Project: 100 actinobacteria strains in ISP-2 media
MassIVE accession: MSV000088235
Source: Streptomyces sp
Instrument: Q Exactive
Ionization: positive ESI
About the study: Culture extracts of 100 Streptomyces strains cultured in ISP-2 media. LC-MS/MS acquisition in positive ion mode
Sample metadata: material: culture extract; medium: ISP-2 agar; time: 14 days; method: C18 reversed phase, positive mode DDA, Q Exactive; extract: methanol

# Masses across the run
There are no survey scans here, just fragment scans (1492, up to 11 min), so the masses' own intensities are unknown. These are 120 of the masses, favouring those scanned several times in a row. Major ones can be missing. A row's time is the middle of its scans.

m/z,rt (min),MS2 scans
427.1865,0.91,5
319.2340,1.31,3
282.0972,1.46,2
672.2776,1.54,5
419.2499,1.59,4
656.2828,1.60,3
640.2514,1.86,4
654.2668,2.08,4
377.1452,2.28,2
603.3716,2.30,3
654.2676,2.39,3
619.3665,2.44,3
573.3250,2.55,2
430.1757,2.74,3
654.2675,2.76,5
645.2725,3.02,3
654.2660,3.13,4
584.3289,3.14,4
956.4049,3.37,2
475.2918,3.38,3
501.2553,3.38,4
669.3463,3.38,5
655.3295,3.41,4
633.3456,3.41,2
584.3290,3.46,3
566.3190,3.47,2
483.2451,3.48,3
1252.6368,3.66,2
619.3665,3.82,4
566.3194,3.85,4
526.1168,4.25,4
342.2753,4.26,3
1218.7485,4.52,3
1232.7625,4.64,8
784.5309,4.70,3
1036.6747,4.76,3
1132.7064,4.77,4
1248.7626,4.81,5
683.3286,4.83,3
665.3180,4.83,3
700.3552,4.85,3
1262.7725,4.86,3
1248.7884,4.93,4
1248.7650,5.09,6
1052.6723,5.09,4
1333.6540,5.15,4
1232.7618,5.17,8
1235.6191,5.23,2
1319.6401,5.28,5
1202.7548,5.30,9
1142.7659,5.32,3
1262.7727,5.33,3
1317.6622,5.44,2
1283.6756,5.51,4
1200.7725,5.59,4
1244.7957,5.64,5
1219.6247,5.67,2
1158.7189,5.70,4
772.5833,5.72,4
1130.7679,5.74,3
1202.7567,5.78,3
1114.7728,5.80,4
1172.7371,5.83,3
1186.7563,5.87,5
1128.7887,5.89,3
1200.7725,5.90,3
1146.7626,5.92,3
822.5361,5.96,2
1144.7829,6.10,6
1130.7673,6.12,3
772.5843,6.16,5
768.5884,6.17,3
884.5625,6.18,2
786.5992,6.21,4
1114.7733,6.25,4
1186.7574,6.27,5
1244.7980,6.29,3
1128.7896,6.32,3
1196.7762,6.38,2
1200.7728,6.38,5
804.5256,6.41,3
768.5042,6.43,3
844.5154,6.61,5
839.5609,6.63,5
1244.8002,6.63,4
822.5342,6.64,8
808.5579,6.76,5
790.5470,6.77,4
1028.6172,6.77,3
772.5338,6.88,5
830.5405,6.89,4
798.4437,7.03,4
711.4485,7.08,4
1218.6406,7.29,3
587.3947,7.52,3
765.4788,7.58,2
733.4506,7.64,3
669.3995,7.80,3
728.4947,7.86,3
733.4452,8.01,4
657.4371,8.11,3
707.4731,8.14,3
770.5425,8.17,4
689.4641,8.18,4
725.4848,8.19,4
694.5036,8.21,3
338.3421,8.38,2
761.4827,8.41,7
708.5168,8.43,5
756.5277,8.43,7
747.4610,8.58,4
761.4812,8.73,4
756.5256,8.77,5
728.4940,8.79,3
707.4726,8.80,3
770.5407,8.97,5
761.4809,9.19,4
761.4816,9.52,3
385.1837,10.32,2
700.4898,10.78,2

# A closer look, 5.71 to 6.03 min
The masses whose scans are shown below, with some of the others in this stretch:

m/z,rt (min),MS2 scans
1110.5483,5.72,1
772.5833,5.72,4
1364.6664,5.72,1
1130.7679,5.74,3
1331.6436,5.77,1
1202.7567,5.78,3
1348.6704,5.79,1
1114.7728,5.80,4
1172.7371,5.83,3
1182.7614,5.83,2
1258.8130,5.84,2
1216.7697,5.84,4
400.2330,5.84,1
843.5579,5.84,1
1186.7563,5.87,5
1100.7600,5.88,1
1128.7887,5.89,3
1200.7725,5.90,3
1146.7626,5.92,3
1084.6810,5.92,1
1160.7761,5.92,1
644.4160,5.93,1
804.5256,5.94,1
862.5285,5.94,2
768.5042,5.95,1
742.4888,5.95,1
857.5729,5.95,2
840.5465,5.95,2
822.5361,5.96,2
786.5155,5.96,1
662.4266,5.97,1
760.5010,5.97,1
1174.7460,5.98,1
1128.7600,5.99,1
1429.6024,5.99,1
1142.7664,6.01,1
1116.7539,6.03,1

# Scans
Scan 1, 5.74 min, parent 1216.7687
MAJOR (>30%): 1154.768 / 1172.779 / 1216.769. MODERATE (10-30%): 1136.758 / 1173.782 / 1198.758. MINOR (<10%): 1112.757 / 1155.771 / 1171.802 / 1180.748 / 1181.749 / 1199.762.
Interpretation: Ion C62H110N3O20+, likely [M+H]+ of C62H109N3O20; structure open.
Ranked candidates for C62H109N3O20 [M+H]+:
- Malolactomycin C, CNC(=N)NCCCCCC=C(C)CC(C)C1OC(=O)C(C)C(O)C(C)=CCC(O)C(C)C(O)CC(O)C(C)C(O)CCC(C)C(O)CC2(O)OC(CC(OC(=O)CC(=O)O)CC(O)CC(O)CC(O)C(C)C(O)C=CC=CC1C)CC(O)C2O 0.46
- CNC(=N)NCCCCCC=C(C)CC(C)C1OC(=O)C(C)C(O)C(C)=CCC(O)C(C)C(O)CC(O)C(C)C(O)CCC(C)C(O)CC2(O)OC(CC(O)CC(OC(=O)CC(=O)O)CC(O)CC(O)C(C)C(O)C=CC=CC1C)CC(O)C2O (in silico) 0.04
- none of these 0.50
Peak assignments:
- 1112.757: C59H106N3O16+
- 1136.758: C61H106N3O16+ loss of CH4O4
- 1154.768: C61H108N3O17+ loss of CH2O3
- 1172.779: C61H110N3O18+ loss of CO2
- 1180.748: C62H106N3O18+ loss of 2 H2O
- 1198.758: C62H108N3O19+ loss of H2O
- 1216.769: C62H110N3O20+ (precursor)

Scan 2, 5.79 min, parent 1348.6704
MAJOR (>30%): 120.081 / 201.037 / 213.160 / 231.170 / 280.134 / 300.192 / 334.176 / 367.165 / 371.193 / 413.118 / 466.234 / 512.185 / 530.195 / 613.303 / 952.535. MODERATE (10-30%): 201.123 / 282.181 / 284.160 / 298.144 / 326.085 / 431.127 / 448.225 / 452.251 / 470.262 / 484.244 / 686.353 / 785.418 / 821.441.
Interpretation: Small ions: 120.081 C8H10N+. No confident formula. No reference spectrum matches.

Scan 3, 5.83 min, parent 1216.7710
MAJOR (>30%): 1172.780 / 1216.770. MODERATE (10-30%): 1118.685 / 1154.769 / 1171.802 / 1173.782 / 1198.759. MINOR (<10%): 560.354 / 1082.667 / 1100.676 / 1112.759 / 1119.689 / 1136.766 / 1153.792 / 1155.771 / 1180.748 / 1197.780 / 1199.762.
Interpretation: Ion C62H110N3O20+, likely [M+H]+ of C62H109N3O20; structure open.
Ranked candidates for C62H109N3O20 [M+H]+:
- Malolactomycin C, CNC(=N)NCCCCCC=C(C)CC(C)C1OC(=O)C(C)C(O)C(C)=CCC(O)C(C)C(O)CC(O)C(C)C(O)CCC(C)C(O)CC2(O)OC(CC(OC(=O)CC(=O)O)CC(O)CC(O)CC(O)C(C)C(O)C=CC=CC1C)CC(O)C2O 0.46
- CNC(=N)NCCCCCC=C(C)CC(C)C1OC(=O)C(C)C(O)C(C)=CCC(O)C(C)C(O)CC(O)C(C)C(O)CCC(C)C(O)CC2(O)OC(CC(O)CC(OC(=O)CC(=O)O)CC(O)CC(O)C(C)C(O)C=CC=CC1C)CC(O)C2O (in silico) 0.04
- none of these 0.50
Peak assignments:
- 1112.759: C59H106N3O16+
- 1118.685: C57H100NO20+ loss of C5H10N2
- 1154.769: C61H108N3O17+ loss of CH2O3
- 1172.780: C61H110N3O18+ loss of CO2
- 1180.748: C62H106N3O18+ loss of 2 H2O
- 1198.759: C62H108N3O19+ loss of H2O
- 1216.770: C62H110N3O20+ (precursor)

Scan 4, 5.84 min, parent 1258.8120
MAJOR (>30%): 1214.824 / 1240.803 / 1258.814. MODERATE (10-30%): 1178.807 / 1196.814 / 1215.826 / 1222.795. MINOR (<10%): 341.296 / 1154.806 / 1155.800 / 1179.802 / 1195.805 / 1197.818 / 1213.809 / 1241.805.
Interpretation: Losses from the precursor: H2O to 1240.803, CO2 to 1214.824. No confident formula. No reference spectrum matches.

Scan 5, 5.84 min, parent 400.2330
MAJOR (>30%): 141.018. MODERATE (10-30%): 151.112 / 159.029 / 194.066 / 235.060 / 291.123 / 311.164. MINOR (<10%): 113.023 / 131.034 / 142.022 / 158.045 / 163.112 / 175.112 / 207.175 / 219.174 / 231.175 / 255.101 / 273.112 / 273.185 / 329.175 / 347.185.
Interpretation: Ion C20H34NO7+, likely [M+NH4]+ of C20H30O7; structure open. Likely class: Organooxygen compounds.
Peak assignments:
- 113.023: C5H5O3+
- 131.034: C5H7O4+
- 141.018: C6H5O4+
- 151.112: C10H15O+
- 158.045: C6H8NO4+
- 159.029: C6H7O5+
- 163.112: C11H15O+
- 175.112: C12H15O+
- 194.066: C6H12NO6+
- 207.175: C14H23O+
- 231.175: C16H23O+
- 273.185: C18H25O2+
- 311.164: C20H23O3+
- 329.175: C20H25O4+
- 347.185: C20H27O5+ loss of 2 H2O + NH3

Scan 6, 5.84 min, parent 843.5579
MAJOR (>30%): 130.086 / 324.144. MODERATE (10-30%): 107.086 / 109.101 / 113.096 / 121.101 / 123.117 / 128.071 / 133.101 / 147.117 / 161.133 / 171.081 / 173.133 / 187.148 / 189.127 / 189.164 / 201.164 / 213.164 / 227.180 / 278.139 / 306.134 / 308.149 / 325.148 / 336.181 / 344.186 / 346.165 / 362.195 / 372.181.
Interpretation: Small ions: 173.133 C13H17+, 161.133 C12H17+, 147.117 C11H15+, 133.101 C10H13+, 130.086 C6H12NO2+, 128.071 C6H10NO2+, 123.117 C9H15+, 121.101 C9H13+, 113.096 C7H13O+, 109.101 C8H13+, 107.086 C8H11+. No confident formula. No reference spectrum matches.

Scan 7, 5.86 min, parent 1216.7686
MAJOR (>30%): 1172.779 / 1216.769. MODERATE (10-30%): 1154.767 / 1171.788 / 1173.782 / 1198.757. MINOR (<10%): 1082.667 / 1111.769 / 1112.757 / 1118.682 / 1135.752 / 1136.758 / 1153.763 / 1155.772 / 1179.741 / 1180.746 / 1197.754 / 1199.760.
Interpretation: Ion C62H110N3O20+, likely [M+H]+ of C62H109N3O20; structure open.
Ranked candidates for C62H109N3O20 [M+H]+:
- Malolactomycin C, CNC(=N)NCCCCCC=C(C)CC(C)C1OC(=O)C(C)C(O)C(C)=CCC(O)C(C)C(O)CC(O)C(C)C(O)CCC(C)C(O)CC2(O)OC(CC(OC(=O)CC(=O)O)CC(O)CC(O)CC(O)C(C)C(O)C=CC=CC1C)CC(O)C2O 0.46
- CNC(=N)NCCCCCC=C(C)CC(C)C1OC(=O)C(C)C(O)C(C)=CCC(O)C(C)C(O)CC(O)C(C)C(O)CCC(C)C(O)CC2(O)OC(CC(O)CC(OC(=O)CC(=O)O)CC(O)CC(O)C(C)C(O)C=CC=CC1C)CC(O)C2O (in silico) 0.04
- none of these 0.50
Peak assignments:
- 1112.757: C59H106N3O16+
- 1118.682: C57H100NO20+ loss of C5H10N2
- 1136.758: C61H106N3O16+ loss of CH4O4
- 1153.763: C61H107N3O17+•
- 1154.767: C61H108N3O17+ loss of CH2O3
- 1172.779: C61H110N3O18+ loss of CO2
- 1180.746: C62H106N3O18+ loss of 2 H2O
- 1197.754: C62H107N3O19+•
- 1198.757: C62H108N3O19+ loss of H2O
- 1216.769: C62H110N3O20+ (precursor)

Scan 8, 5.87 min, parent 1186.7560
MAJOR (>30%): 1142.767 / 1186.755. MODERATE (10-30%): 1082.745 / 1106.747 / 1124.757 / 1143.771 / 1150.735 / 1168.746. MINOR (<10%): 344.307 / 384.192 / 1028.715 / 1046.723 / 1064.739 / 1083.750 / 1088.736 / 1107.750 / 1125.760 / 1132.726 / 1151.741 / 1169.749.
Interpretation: Losses from the precursor: H2O to 1168.746, 2 H2O to 1150.735, CO2 to 1142.767. No confident formula. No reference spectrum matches.

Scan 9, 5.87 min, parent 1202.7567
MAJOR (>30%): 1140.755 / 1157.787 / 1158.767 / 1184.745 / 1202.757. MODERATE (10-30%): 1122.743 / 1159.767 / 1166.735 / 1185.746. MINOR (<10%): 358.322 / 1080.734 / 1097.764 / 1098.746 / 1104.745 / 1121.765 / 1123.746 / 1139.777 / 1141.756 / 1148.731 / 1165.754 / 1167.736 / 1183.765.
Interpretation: Best ion formula, uncertain: C61H108N3O20+.

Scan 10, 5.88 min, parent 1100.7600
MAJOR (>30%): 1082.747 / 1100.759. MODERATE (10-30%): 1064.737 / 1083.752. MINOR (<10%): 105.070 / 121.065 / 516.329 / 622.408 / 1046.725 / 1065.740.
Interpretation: Losses from the precursor: H2O to 1082.747, 2 H2O to 1064.737. Small ions: 121.065 C8H9O+, 105.070 C8H9+. No confident formula. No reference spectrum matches.

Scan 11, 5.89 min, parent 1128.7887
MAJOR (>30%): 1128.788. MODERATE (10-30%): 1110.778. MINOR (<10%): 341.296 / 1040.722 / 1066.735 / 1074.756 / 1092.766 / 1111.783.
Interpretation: Losses from the precursor: H2O to 1110.778, 2 H2O to 1092.766. No confident formula. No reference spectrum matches.

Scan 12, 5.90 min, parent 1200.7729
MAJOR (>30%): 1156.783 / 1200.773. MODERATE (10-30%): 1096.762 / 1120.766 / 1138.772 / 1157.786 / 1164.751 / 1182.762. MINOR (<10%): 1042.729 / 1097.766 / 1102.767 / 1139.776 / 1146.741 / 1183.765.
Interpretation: Losses from the precursor: H2O to 1182.762, 2 H2O to 1164.751, CO2 to 1156.783. No confident formula. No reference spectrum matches.

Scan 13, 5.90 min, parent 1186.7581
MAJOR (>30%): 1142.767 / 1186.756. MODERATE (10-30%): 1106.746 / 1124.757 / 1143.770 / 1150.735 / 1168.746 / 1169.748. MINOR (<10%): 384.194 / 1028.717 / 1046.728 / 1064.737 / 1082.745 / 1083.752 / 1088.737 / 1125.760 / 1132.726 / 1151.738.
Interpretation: Losses from the precursor: H2O to 1168.746, 2 H2O to 1150.735, CO2 to 1142.767. No confident formula. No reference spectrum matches.

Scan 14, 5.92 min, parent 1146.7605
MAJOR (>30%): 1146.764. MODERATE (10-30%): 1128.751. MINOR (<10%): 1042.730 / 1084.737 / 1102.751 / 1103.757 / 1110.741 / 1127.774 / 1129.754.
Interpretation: Losses from the precursor: H2O to 1128.751, 2 H2O to 1110.741. No confident formula. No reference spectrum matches.

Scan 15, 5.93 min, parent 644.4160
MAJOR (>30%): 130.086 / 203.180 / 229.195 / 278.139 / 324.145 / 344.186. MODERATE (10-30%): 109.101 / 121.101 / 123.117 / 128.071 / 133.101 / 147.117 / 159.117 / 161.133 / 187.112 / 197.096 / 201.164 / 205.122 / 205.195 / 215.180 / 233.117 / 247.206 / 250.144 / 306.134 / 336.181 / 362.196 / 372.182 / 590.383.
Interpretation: The ion is C37H58NO8+.
Peak assignments:
- 109.101: C8H13+
- 121.101: C9H13+
- 123.117: C9H15+
- 128.071: C6H10NO2+
- 130.086: C6H12NO2+
- 133.101: C10H13+
- 147.117: C11H15+
- 159.117: C12H15+
- 161.133: C12H17+
- 187.112: C13H15O+
- 197.096: C14H13O+
- 201.164: C15H21+
- 203.180: C15H23+
- 205.122: C13H17O2+
- 205.195: C15H25+
- 215.180: C16H23+
- 229.195: C17H25+
- 233.117: C14H17O3+
- 247.206: C17H27O+
- 250.144: C14H20NO3+
- 278.139: C15H20NO4+
- 306.134: C16H20NO5+
- 324.145: C16H22NO6+
- 336.181: C18H26NO5+
- 344.186: C20H26NO4+
- 362.196: C20H28NO5+
- 372.182: C21H26NO5+
- 590.383: C37H52NO5+ loss of 3 H2O

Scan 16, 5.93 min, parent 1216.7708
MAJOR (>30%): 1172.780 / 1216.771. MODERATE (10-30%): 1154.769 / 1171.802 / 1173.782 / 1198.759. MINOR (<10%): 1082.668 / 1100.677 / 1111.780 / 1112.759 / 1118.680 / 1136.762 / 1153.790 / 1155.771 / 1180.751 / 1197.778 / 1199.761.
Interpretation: Ion C62H110N3O20+, likely [M+H]+ of C62H109N3O20; structure open.
Ranked candidates for C62H109N3O20 [M+H]+:
- Malolactomycin C, CNC(=N)NCCCCCC=C(C)CC(C)C1OC(=O)C(C)C(O)C(C)=CCC(O)C(C)C(O)CC(O)C(C)C(O)CCC(C)C(O)CC2(O)OC(CC(OC(=O)CC(=O)O)CC(O)CC(O)CC(O)C(C)C(O)C=CC=CC1C)CC(O)C2O 0.46
- CNC(=N)NCCCCCC=C(C)CC(C)C1OC(=O)C(C)C(O)C(C)=CCC(O)C(C)C(O)CC(O)C(C)C(O)CCC(C)C(O)CC2(O)OC(CC(O)CC(OC(=O)CC(=O)O)CC(O)CC(O)C(C)C(O)C=CC=CC1C)CC(O)C2O (in silico) 0.04
- none of these 0.50
Peak assignments:
- 1112.759: C59H106N3O16+
- 1154.769: C61H108N3O17+ loss of CH2O3
- 1172.780: C61H110N3O18+ loss of CO2
- 1180.751: C62H106N3O18+ loss of 2 H2O
- 1198.759: C62H108N3O19+ loss of H2O
- 1216.771: C62H110N3O20+ (precursor)

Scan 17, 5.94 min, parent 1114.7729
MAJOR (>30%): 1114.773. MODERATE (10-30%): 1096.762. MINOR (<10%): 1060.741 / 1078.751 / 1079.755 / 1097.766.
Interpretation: Losses from the precursor: H2O to 1096.762, 2 H2O to 1078.751. No confident formula. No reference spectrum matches.

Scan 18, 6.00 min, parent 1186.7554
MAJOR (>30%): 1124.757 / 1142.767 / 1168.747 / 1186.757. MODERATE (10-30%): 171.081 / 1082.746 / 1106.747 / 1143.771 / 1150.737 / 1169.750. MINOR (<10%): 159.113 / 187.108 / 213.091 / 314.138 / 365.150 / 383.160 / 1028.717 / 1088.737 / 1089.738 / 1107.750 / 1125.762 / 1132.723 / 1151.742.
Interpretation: Losses from the precursor: H2O to 1168.747, CO2 to 1142.767. Small ions: 159.113 C7H15N2O2+. No confident formula. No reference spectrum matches.

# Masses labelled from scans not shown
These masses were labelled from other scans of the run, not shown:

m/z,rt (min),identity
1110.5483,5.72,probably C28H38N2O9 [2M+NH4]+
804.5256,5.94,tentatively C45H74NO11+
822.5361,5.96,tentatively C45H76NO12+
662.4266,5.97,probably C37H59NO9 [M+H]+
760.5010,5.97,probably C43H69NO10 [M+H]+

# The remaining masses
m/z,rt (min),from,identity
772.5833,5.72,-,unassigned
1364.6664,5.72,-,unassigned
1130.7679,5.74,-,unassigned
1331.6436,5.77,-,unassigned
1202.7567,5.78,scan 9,tentatively C61H108N3O20+
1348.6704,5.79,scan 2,unassigned
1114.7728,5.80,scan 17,unassigned
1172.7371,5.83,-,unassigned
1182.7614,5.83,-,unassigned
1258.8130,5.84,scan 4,unassigned
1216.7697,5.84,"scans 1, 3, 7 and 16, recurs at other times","probably C62H109N3O20 [M+H]+ (perhaps background, or a peak's tail)"
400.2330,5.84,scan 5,probably C20H30O7 [M+NH4]+
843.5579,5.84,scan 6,unassigned
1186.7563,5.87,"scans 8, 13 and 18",unassigned
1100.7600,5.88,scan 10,unassigned
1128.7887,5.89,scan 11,unassigned
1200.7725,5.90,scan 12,unassigned
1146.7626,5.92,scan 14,unassigned
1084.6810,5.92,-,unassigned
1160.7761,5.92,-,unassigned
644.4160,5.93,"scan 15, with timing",probably [M+H-H2O]+ of the molecule that gives 662.4266 (C37H59NO9)
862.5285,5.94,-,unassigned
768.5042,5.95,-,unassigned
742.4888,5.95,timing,probably [M+H-H2O]+ of the molecule that gives 760.5010 (C43H69NO10)
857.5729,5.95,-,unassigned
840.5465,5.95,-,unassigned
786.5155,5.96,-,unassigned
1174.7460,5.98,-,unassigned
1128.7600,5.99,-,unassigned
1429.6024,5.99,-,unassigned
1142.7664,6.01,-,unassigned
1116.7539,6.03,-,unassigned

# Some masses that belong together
- At 5.97 min, 2 masses probably come from one molecule, C37H59NO9: 662.4266 [M+H]+ and 644.4160 [M+H-H2O]+.
- At 5.97 min, 2 masses probably come from one molecule, C43H69NO10: 760.5010 [M+H]+ and 742.4888 [M+H-H2O]+.